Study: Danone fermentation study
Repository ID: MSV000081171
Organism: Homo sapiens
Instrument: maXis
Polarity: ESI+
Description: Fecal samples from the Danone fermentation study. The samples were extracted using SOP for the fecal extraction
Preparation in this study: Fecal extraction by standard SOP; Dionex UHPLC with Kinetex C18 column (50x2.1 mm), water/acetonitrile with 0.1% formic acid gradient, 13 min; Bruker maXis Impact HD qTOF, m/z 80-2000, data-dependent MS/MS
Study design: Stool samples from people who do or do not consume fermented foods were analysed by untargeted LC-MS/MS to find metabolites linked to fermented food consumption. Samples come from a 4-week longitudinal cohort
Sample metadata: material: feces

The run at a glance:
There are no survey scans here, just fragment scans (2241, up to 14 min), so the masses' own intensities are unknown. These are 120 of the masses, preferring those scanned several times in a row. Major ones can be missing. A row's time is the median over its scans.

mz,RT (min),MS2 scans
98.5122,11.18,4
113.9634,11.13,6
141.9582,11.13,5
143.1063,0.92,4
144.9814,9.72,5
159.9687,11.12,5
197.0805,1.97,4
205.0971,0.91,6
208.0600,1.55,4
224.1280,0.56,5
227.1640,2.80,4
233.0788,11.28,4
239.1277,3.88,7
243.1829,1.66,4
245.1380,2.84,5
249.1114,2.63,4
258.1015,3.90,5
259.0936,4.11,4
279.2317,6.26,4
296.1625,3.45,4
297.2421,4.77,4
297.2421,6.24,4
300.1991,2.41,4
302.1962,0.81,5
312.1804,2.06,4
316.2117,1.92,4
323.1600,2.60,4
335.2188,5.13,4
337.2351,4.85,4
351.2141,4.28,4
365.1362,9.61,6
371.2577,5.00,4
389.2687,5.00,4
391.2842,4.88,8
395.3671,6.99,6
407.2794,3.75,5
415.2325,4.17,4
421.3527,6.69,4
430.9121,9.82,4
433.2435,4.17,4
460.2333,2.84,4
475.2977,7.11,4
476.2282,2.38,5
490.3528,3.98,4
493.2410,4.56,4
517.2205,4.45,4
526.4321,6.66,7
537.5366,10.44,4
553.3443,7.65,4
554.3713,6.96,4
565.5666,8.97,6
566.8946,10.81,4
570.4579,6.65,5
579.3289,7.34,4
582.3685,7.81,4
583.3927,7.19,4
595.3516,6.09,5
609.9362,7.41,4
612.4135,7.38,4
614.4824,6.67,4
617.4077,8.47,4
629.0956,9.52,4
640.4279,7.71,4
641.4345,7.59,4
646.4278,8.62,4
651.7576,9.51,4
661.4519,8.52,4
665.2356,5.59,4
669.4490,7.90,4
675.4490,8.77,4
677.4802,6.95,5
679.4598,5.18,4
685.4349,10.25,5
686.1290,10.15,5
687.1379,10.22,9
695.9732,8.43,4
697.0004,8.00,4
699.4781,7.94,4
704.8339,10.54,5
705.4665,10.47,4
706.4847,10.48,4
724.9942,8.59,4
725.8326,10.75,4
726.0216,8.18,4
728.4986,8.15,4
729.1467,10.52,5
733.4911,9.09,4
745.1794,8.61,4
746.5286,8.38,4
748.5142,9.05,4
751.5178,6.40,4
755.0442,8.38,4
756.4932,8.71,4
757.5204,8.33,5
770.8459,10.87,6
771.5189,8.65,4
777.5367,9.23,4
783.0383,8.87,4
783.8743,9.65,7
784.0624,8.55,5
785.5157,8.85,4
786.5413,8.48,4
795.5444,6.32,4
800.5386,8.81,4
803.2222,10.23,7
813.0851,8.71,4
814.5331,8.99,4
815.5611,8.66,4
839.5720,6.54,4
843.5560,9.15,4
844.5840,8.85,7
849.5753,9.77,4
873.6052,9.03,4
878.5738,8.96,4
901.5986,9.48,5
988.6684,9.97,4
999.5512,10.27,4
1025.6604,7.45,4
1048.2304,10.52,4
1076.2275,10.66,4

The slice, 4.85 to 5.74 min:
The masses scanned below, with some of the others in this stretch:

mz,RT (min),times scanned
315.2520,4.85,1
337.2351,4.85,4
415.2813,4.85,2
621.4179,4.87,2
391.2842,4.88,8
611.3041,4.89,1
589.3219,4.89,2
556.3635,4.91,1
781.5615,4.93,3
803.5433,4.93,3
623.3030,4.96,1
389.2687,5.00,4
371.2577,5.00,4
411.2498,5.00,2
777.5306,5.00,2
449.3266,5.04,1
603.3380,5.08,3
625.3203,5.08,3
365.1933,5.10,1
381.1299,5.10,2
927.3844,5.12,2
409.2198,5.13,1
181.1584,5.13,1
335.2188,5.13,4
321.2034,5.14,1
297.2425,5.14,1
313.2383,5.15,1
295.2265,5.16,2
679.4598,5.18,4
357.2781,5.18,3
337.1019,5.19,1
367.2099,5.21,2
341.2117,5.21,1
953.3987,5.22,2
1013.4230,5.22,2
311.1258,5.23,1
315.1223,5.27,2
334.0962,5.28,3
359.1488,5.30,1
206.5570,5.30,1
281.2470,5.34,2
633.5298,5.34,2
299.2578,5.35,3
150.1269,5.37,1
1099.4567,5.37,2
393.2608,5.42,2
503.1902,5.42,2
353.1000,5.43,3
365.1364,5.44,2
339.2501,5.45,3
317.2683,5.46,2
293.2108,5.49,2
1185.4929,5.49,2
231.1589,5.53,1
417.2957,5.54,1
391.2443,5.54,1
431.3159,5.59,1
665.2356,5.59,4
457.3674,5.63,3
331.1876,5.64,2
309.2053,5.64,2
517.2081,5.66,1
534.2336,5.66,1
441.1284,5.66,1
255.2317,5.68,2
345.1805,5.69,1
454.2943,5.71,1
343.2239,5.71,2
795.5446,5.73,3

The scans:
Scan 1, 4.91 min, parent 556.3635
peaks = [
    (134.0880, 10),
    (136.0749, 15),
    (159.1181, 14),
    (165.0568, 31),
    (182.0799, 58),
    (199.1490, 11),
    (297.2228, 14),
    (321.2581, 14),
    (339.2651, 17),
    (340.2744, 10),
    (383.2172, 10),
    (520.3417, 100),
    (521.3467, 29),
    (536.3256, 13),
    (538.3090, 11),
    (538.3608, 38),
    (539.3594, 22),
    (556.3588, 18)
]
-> Likely formula C33H49NO6 ([M+H]+, ion C33H50NO6+). Confidence 0.81. Class: Steroids and steroid derivatives.
Possible structures for C33H49NO6 [M+H]+ (probability): Tyr-DCA, CC(CCC(=O)NC(Cc1ccc(O)cc1)C(=O)O)C1CCC2C3CCC4CC(O)CCC4(C)C3CC(O)C12C, p=0.18 | CC(CCC(=O)NC(Cc1ccccc1O)C(=O)O)C1CCC2C3CCC4CC(O)CCC4(C)C3CC(O)C12C (in silico), p=0.08 | Tyr-CDCA, CC(CCC(=O)NC(Cc1ccc(O)cc1)C(=O)O)C1CCC2C3C(O)CC4CC(O)CCC4(C)C3CCC12C, p=0.07 | something else, p=0.67
Annotated peaks: 136.0749 C8H10NO+ | 165.0568 C12H7N+• | 182.0799 C9H12NO3+ | 321.2581 C24H33+ | 340.2744 C24H36O+• | 520.3417 C33H46NO4+ (2 H2O lost) | 539.3594 C33H49NO5+• | 556.3588 precursor

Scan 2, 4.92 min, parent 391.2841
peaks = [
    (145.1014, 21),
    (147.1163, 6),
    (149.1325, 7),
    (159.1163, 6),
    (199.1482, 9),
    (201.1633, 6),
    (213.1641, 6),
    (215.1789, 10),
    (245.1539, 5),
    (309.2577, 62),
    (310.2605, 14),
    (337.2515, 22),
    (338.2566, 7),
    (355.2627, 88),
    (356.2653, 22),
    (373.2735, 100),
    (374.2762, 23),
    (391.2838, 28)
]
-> Neutral formula C24H38O4 ([M+H]+); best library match 12-Ketolithocholic acid, SMILES CC(CCC(=O)O)C1CCC2C3CCC4CC(O)CCC4(C)C3CC(=O)C12C.
Annotated peaks: 145.1014 C11H13+ | 149.1325 C11H17+ | 199.1482 C15H19+ (C9H20O4 lost) | 201.1633 C15H21+ (C9H18O4 lost) | 213.1641 C16H21+ (C8H18O4 lost) | 215.1789 C16H23+ (C8H16O4 lost) | 245.1539 C16H21O2+ (C8H18O2 lost) | 309.2577 C23H33+ | 337.2515 C24H33O+ (3 H2O lost) | 355.2627 C24H35O2+ (2 H2O lost) | 373.2735 C24H37O3+ (H2O lost) | 391.2838 precursor

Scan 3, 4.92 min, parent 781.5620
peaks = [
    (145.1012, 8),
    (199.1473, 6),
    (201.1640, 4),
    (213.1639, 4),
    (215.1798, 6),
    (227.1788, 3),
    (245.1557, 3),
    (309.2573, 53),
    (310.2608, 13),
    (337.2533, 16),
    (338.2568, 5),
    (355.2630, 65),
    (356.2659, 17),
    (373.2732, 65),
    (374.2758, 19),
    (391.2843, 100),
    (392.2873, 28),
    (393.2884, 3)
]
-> Appears at about the same time as scan 2, and together they fit one molecule, C24H38O4, as [M+H]+ there and [2M+H]+ here. The ion is then C48H77O8+.
Annotated peaks: 145.1012 C11H13+ | 199.1473 C15H19+ | 215.1798 C16H23+ | 309.2573 C23H33+ | 337.2533 C24H33O+ | 355.2630 C24H35O2+ | 373.2732 C24H37O3+ | 391.2843 C24H39O4+

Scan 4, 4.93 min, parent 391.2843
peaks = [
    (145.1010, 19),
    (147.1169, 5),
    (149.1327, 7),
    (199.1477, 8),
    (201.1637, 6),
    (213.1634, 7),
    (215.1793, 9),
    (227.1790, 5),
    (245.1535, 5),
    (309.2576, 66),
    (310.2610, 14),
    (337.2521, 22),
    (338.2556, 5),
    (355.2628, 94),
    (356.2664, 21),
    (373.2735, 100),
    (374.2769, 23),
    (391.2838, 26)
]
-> Level 2: 12-Ketolithocholic acid | C24H38O4 | [M+H]+ | C1(O)CCC2(C)C(CCC3C2CC(=O)C2(C)C(C(C)CCC(=O)O)CCC32)C1. Belongs to Steroids and steroid derivatives.
Annotated peaks: 145.1010 C11H13+ | 149.1327 C11H17+ | 199.1477 C15H19+ (C9H20O4 lost) | 201.1637 C15H21+ (C9H18O4 lost) | 213.1634 C16H21+ (C8H18O4 lost) | 215.1793 C16H23+ (C8H16O4 lost) | 227.1790 C17H23+ (C7H16O4 lost) | 245.1535 C16H21O2+ (C8H18O2 lost) | 309.2576 C23H33+ | 337.2521 C24H33O+ (3 H2O lost) | 355.2628 C24H35O2+ (2 H2O lost) | 373.2735 C24H37O3+ (H2O lost) | 391.2838 precursor

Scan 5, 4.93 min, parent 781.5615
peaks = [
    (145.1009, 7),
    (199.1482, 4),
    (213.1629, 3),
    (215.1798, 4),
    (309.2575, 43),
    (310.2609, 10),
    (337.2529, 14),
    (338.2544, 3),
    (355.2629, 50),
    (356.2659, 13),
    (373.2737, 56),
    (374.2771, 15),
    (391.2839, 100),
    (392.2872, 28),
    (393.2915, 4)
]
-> Elutes with scan 2, and together they fit one molecule, C24H38O4, as [M+H]+ there and [2M+H]+ here. So this ion is probably C48H77O8+.
Annotated peaks: 145.1009 C11H13+ | 215.1798 C16H23+ | 309.2575 C23H33+ | 337.2529 C24H33O+ | 355.2629 C24H35O2+ | 373.2737 C24H37O3+ | 391.2839 C24H39O4+

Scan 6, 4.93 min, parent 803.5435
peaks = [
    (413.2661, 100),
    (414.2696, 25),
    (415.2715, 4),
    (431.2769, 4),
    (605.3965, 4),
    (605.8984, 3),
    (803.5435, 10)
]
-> Elutes with scan 2, and the two masses fit one molecule, C24H38O4, as [M+H]+ there and [2M+Na]+ here. That would make the ion C48H76NaO8+.

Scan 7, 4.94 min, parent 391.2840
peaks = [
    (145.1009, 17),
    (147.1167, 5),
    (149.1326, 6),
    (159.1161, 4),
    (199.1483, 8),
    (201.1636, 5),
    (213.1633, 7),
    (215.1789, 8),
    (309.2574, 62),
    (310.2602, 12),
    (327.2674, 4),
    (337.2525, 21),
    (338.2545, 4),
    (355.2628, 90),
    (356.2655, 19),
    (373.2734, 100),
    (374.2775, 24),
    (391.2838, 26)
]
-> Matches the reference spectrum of 12-Ketolithocholic acid. Formula C24H38O4, ion [M+H]+, structure CC(CCC(=O)O)C1CCC2C3CCC4CC(O)CCC4(C)C3CC(=O)C12C. Compound class: Steroids and steroid derivatives.
Annotated peaks: 145.1009 C11H13+ | 149.1326 C11H17+ | 199.1483 C15H19+ (C9H20O4 lost) | 201.1636 C15H21+ (C9H18O4 lost) | 213.1633 C16H21+ (C8H18O4 lost) | 215.1789 C16H23+ (C8H16O4 lost) | 309.2574 C23H33+ | 327.2674 C23H35O+ (CH2O2 + H2O lost) | 337.2525 C24H33O+ (3 H2O lost) | 355.2628 C24H35O2+ (2 H2O lost) | 373.2734 C24H37O3+ (H2O lost) | 391.2838 precursor

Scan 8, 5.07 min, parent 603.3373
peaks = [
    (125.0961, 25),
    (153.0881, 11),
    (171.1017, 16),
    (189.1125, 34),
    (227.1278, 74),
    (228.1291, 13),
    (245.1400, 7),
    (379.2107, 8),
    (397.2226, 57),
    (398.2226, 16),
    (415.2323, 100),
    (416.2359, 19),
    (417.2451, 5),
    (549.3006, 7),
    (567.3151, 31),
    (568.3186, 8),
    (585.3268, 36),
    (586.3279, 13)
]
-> Best ion formula, uncertain: C30H51O12+.
Annotated peaks: 125.0961 C8H13O+ | 171.1017 C9H15O3+ | 189.1125 C9H17O4+ | 227.1278 C12H19O4+ | 379.2107 C21H31O6+ | 397.2226 C21H33O7+ | 415.2323 C21H35O8+ (C9H16O4 lost) | 567.3151 C30H47O10+ (2 H2O lost) | 585.3268 C30H49O11+ (H2O lost)

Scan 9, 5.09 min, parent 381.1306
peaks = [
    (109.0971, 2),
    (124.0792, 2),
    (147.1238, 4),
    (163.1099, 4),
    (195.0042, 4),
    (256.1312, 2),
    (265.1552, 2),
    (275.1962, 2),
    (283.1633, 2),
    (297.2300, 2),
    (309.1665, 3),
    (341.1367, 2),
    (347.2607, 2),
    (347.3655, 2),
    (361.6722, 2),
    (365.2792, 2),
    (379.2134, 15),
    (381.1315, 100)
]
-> Best ion formula, uncertain: C20H22NaO6+.

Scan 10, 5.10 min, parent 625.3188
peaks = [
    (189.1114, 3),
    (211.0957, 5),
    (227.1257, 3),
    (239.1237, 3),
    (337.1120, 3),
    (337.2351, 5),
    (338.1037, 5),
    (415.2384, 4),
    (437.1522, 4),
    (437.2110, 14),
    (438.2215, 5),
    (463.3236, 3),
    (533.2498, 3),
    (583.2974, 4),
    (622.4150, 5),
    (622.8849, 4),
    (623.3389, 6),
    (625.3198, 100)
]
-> Best ion formula, uncertain: C30H50NaO12+. This scan alone may not settle the call.

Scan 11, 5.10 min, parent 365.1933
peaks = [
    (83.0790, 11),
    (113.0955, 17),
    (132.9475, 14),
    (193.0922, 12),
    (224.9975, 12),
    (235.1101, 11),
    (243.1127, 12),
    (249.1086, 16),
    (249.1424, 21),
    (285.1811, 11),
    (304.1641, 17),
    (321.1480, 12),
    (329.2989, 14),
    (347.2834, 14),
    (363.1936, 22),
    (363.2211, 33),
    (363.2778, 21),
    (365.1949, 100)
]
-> Best ion formula, uncertain: C18H30NaO6+. Another ion of the same compound would help confirm this.

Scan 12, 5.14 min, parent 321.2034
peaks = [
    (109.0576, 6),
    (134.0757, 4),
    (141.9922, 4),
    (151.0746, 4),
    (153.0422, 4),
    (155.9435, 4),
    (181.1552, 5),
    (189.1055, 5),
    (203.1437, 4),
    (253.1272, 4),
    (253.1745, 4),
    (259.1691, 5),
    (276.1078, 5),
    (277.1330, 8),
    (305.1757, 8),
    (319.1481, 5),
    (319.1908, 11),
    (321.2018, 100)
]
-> The ion is C17H30NaO4+. Another ion of the same compound would help confirm this.

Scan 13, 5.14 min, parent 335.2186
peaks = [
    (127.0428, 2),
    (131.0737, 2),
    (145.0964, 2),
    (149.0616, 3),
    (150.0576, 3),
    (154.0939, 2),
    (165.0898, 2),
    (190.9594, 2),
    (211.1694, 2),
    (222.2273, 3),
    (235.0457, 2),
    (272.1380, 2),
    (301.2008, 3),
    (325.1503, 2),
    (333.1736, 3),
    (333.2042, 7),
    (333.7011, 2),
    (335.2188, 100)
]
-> Best ion formula, uncertain: C18H32NaO4+.

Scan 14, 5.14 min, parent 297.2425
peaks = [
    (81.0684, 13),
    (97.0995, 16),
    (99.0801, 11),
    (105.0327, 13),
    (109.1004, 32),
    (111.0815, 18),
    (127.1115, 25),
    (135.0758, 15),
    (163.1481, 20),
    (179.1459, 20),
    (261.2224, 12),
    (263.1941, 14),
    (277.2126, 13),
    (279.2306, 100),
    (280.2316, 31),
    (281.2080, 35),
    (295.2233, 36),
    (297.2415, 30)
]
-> The ion is C18H33O3+.

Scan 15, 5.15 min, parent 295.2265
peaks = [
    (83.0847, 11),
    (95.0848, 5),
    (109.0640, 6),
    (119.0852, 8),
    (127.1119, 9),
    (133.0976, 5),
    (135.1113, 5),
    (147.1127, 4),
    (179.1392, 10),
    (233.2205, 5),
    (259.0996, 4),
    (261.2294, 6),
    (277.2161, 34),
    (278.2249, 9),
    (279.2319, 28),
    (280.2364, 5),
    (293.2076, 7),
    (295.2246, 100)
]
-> The ion is C18H31O3+.

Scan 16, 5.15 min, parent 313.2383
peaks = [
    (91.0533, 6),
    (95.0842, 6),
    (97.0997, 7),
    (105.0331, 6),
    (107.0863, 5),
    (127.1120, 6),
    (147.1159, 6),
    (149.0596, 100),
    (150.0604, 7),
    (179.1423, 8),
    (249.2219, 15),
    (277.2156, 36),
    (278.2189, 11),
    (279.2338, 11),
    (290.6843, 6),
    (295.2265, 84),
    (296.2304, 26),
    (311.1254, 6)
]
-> Likely formula C18H32O4 ([M+H]+, ion C18H33O4+). Confidence 0.81.
Annotated peaks: 91.0533 C7H7+ | 105.0331 C7H5O+ | 127.1120 C8H15O+ (C10H18O3 lost) | 147.1159 C11H15+ | 149.0596 C9H9O2+ | 179.1423 C12H19O+ (C6H14O3 lost) | 249.2219 C17H29O+ (CH2O2 + H2O lost) | 277.2156 C18H29O2+ (2 H2O lost) | 295.2265 C18H31O3+ (H2O lost)

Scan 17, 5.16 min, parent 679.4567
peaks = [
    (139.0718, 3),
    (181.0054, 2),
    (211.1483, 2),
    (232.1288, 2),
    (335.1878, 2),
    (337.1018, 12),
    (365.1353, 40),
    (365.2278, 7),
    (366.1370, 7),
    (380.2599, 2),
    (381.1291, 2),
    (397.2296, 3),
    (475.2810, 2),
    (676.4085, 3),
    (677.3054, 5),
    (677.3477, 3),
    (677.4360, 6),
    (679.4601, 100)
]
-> Best ion formula, uncertain: C33H68NaO12+. Another ion of the same compound would help confirm this.

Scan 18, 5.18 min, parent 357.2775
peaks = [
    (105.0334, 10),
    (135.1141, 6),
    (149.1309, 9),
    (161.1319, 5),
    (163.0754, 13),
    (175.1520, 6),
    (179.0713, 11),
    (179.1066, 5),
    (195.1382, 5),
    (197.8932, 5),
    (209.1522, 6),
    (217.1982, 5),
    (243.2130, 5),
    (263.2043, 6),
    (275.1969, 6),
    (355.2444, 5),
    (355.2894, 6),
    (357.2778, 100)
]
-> The ion is C24H37O2+. This scan alone may not settle the call.

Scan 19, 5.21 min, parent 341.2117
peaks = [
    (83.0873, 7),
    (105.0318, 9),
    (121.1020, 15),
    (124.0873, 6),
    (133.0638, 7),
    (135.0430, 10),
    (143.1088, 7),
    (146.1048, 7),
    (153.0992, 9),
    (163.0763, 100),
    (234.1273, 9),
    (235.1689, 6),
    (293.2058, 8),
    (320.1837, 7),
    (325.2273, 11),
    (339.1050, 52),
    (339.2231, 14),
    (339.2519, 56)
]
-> Best ion formula, uncertain: C22H29O3+. This scan alone may not settle the call.

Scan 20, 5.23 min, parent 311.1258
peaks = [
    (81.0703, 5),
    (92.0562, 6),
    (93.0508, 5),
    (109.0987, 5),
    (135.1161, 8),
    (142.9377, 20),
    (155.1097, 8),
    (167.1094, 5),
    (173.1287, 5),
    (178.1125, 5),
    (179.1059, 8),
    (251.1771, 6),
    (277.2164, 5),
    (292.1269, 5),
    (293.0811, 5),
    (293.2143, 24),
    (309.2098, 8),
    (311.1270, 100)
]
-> Low-mass fragments fit 135.1161 C10H15+, 81.0703 C6H9+.

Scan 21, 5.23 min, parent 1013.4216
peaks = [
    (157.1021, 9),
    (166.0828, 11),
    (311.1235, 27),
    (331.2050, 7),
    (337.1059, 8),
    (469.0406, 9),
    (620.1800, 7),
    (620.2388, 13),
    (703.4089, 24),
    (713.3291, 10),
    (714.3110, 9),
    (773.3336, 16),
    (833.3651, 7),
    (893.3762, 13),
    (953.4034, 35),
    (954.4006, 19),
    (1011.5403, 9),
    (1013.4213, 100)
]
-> Best ion formula, uncertain: C46H70NaO23+. This scan alone may not settle the call. Confidence 0.80.
Annotated peaks: 311.1235 C17H20NaO4+ | 331.2050 C24H27O+ | 337.1059 C20H17O5+ | 620.1800 C22H36O20+• | 703.4089 C32H63O16+ | 773.3336 C38H54NaO15+ | 833.3651 C35H61O22+ (C11H9NaO lost) | 953.4034 C46H65O21+ | 954.4006 C44H67NaO21+• | 1013.4213 precursor

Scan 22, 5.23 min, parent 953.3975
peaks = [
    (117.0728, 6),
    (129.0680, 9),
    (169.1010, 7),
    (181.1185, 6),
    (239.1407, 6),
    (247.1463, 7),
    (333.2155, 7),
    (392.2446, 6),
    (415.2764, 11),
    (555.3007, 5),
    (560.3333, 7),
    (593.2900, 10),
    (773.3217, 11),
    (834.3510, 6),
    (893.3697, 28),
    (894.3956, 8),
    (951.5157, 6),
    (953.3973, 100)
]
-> Best ion formula, uncertain: C44H66NaO21+. This scan alone may not settle the call. Confidence 0.84.
Annotated peaks: 169.1010 C13H13+ | 239.1407 C15H20NaO+ | 555.3007 C25H47O13+ | 593.2900 C29H46NaO11+ | 953.3973 precursor

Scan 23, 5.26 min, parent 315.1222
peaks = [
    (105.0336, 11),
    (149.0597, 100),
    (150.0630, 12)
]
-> [M+H]+ of C18H18O5; best candidate, uncertain: Diethylene glycol dibenzoate, O=C(OCCOCCOC(=O)c1ccccc1)c1ccccc1. Confidence 0.62.
Possible structures for C18H18O5 [M+H]+ (probability): Diethylene glycol dibenzoate, O=C(OCCOCCOC(=O)c1ccccc1)c1ccccc1, p=0.62 | something else, p=0.38
Annotated peaks: 105.0336 C7H5O+ | 149.0597 C9H9O2+ (C9H10O3 lost)

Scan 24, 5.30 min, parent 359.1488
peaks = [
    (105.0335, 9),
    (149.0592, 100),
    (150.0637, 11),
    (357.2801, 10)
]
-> [M+H]+ of C20H22O6; best candidate, uncertain: Triethylene glycol dibenzoate, O=C(OCCOCCOCCOC(=O)c1ccccc1)c1ccccc1. Confidence 0.60. Class: Benzene and substituted derivatives.
Possible structures for C20H22O6 [M+H]+ (probability): Triethylene glycol dibenzoate, O=C(OCCOCCOCCOC(=O)c1ccccc1)c1ccccc1, p=0.60 | something else, p=0.40
Annotated peaks: 105.0335 C7H5O+ | 149.0592 C9H9O2+

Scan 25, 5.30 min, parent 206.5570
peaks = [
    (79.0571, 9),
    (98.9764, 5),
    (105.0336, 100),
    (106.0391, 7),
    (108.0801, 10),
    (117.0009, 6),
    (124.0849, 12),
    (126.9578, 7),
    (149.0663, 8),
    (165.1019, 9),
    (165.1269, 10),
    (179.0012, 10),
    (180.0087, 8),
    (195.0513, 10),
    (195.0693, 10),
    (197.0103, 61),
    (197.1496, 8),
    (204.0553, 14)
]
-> No annotation.

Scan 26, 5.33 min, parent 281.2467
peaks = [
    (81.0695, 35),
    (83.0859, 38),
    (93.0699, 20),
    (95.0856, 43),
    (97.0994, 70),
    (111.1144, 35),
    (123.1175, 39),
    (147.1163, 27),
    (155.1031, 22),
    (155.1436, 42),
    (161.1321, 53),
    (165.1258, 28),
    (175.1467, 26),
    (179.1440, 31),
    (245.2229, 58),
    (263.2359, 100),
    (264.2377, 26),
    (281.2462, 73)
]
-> The ion is C18H33O2+. This scan alone may not settle the call. Confidence 0.98.
Annotated peaks: 81.0695 C6H9+ | 83.0859 C6H11+ (C12H22O2 lost) | 93.0699 C7H9+ (C11H24O2 lost) | 95.0856 C7H11+ (C11H22O2 lost) | 123.1175 C9H15+ (C9H18O2 lost) | 147.1163 C11H15+ | 155.1436 C10H19O+ (C8H14O lost) | 263.2359 C18H31O+ (H2O lost) | 281.2462 precursor

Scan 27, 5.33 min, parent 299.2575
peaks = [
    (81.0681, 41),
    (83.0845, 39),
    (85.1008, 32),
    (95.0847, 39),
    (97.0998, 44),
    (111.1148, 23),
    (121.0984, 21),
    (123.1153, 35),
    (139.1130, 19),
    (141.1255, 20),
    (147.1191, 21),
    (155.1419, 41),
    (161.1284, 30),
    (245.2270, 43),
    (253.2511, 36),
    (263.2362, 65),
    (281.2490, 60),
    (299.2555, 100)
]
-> Precursor loses 2 H2O to 263.2362, CH2O2 to 253.2511. Low-mass fragments fit 95.0847 C7H11+, 85.1008 C6H13+.

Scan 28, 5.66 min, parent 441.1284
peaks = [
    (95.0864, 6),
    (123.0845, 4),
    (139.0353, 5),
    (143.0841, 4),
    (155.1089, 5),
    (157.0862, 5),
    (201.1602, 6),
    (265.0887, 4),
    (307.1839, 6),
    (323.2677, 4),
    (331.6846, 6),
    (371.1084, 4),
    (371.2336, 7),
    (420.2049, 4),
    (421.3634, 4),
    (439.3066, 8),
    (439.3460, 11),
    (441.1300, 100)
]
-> Low-mass fragments fit 157.0862 C8H13O3+.

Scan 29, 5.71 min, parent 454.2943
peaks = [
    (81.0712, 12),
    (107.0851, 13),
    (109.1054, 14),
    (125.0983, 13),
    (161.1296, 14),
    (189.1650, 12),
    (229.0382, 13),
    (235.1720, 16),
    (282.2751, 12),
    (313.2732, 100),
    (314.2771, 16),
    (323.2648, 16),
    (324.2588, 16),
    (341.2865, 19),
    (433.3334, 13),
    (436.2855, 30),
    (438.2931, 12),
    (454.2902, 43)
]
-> Best ion formula, uncertain: C28H40NO4+.

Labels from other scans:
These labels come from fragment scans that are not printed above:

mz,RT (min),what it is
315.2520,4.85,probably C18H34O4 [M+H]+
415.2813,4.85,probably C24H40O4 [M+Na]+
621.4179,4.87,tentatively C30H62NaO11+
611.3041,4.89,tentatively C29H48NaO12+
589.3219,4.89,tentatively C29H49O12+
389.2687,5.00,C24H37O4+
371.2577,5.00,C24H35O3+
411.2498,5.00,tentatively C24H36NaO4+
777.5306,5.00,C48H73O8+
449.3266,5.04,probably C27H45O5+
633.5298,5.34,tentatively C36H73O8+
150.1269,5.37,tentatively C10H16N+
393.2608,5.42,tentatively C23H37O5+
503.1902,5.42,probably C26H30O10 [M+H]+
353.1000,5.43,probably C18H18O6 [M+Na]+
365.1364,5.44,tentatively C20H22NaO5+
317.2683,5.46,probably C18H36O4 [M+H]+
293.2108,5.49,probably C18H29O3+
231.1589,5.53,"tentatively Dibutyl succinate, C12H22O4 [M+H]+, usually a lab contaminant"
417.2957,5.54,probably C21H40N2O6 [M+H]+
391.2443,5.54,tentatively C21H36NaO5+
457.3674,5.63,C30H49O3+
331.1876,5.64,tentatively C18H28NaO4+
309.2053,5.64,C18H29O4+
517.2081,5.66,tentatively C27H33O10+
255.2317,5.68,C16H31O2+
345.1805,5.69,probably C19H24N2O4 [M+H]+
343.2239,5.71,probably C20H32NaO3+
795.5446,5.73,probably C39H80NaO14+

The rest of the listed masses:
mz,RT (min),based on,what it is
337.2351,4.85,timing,probably [M+Na]+ of the molecule that gives 315.2520 (C18H34O4)
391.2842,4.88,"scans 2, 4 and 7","putatively 12-Ketolithocholic acid, C24H38O4 [M+H]+"
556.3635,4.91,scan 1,probably C33H49NO6 [M+H]+
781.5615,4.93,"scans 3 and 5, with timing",probably [2M+H]+ of the molecule that gives 391.2842 (putatively 12-Ketolithocholic acid)
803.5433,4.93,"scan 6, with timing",probably [2M+Na]+ of the molecule that gives 391.2842 (putatively 12-Ketolithocholic acid)
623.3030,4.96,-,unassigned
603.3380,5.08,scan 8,tentatively C30H51O12+
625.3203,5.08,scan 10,tentatively C30H50NaO12+
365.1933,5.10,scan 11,tentatively C18H30NaO6+
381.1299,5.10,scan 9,tentatively C20H22NaO6+
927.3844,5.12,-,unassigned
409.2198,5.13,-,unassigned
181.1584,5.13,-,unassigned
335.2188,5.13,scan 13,tentatively C18H32NaO4+
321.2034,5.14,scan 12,probably C17H30NaO4+
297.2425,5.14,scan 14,probably C18H33O3+
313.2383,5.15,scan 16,probably C18H32O4 [M+H]+
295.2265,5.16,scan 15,probably C18H31O3+
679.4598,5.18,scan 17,tentatively C33H68NaO12+
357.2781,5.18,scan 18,probably C24H37O2+
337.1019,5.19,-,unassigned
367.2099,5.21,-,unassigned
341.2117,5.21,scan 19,tentatively C22H29O3+
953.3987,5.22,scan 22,tentatively C44H66NaO21+
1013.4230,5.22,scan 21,tentatively C46H70NaO23+
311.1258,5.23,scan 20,unassigned
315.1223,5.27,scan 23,"tentatively Diethylene glycol dibenzoate, C18H18O5 [M+H]+, usually a lab contaminant"
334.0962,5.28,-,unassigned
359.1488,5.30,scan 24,"tentatively Triethylene glycol dibenzoate, C20H22O6 [M+H]+, usually a lab contaminant"
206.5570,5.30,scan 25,unassigned
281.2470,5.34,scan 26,probably C18H33O2+
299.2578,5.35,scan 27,unassigned
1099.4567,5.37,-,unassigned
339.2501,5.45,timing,probably [M+Na]+ of the molecule that gives 317.2683 (C18H36O4)
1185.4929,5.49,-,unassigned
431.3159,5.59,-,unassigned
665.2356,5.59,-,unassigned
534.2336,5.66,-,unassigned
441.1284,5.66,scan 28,unassigned
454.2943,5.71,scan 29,tentatively C28H40NO4+

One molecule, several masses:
- At 4.85 min, 2 masses probably come from one molecule, C18H34O4: 315.2520 [M+H]+ and 337.2351 [M+Na]+.
- At 4.88 min, 3 masses probably come from one molecule, putatively 12-Ketolithocholic acid (C24H38O4): 391.2842 [M+H]+, 781.5615 [2M+H]+ and 803.5433 [2M+Na]+.
- At 5.46 min, 2 masses probably come from one molecule, C18H36O4: 317.2683 [M+H]+ and 339.2501 [M+Na]+.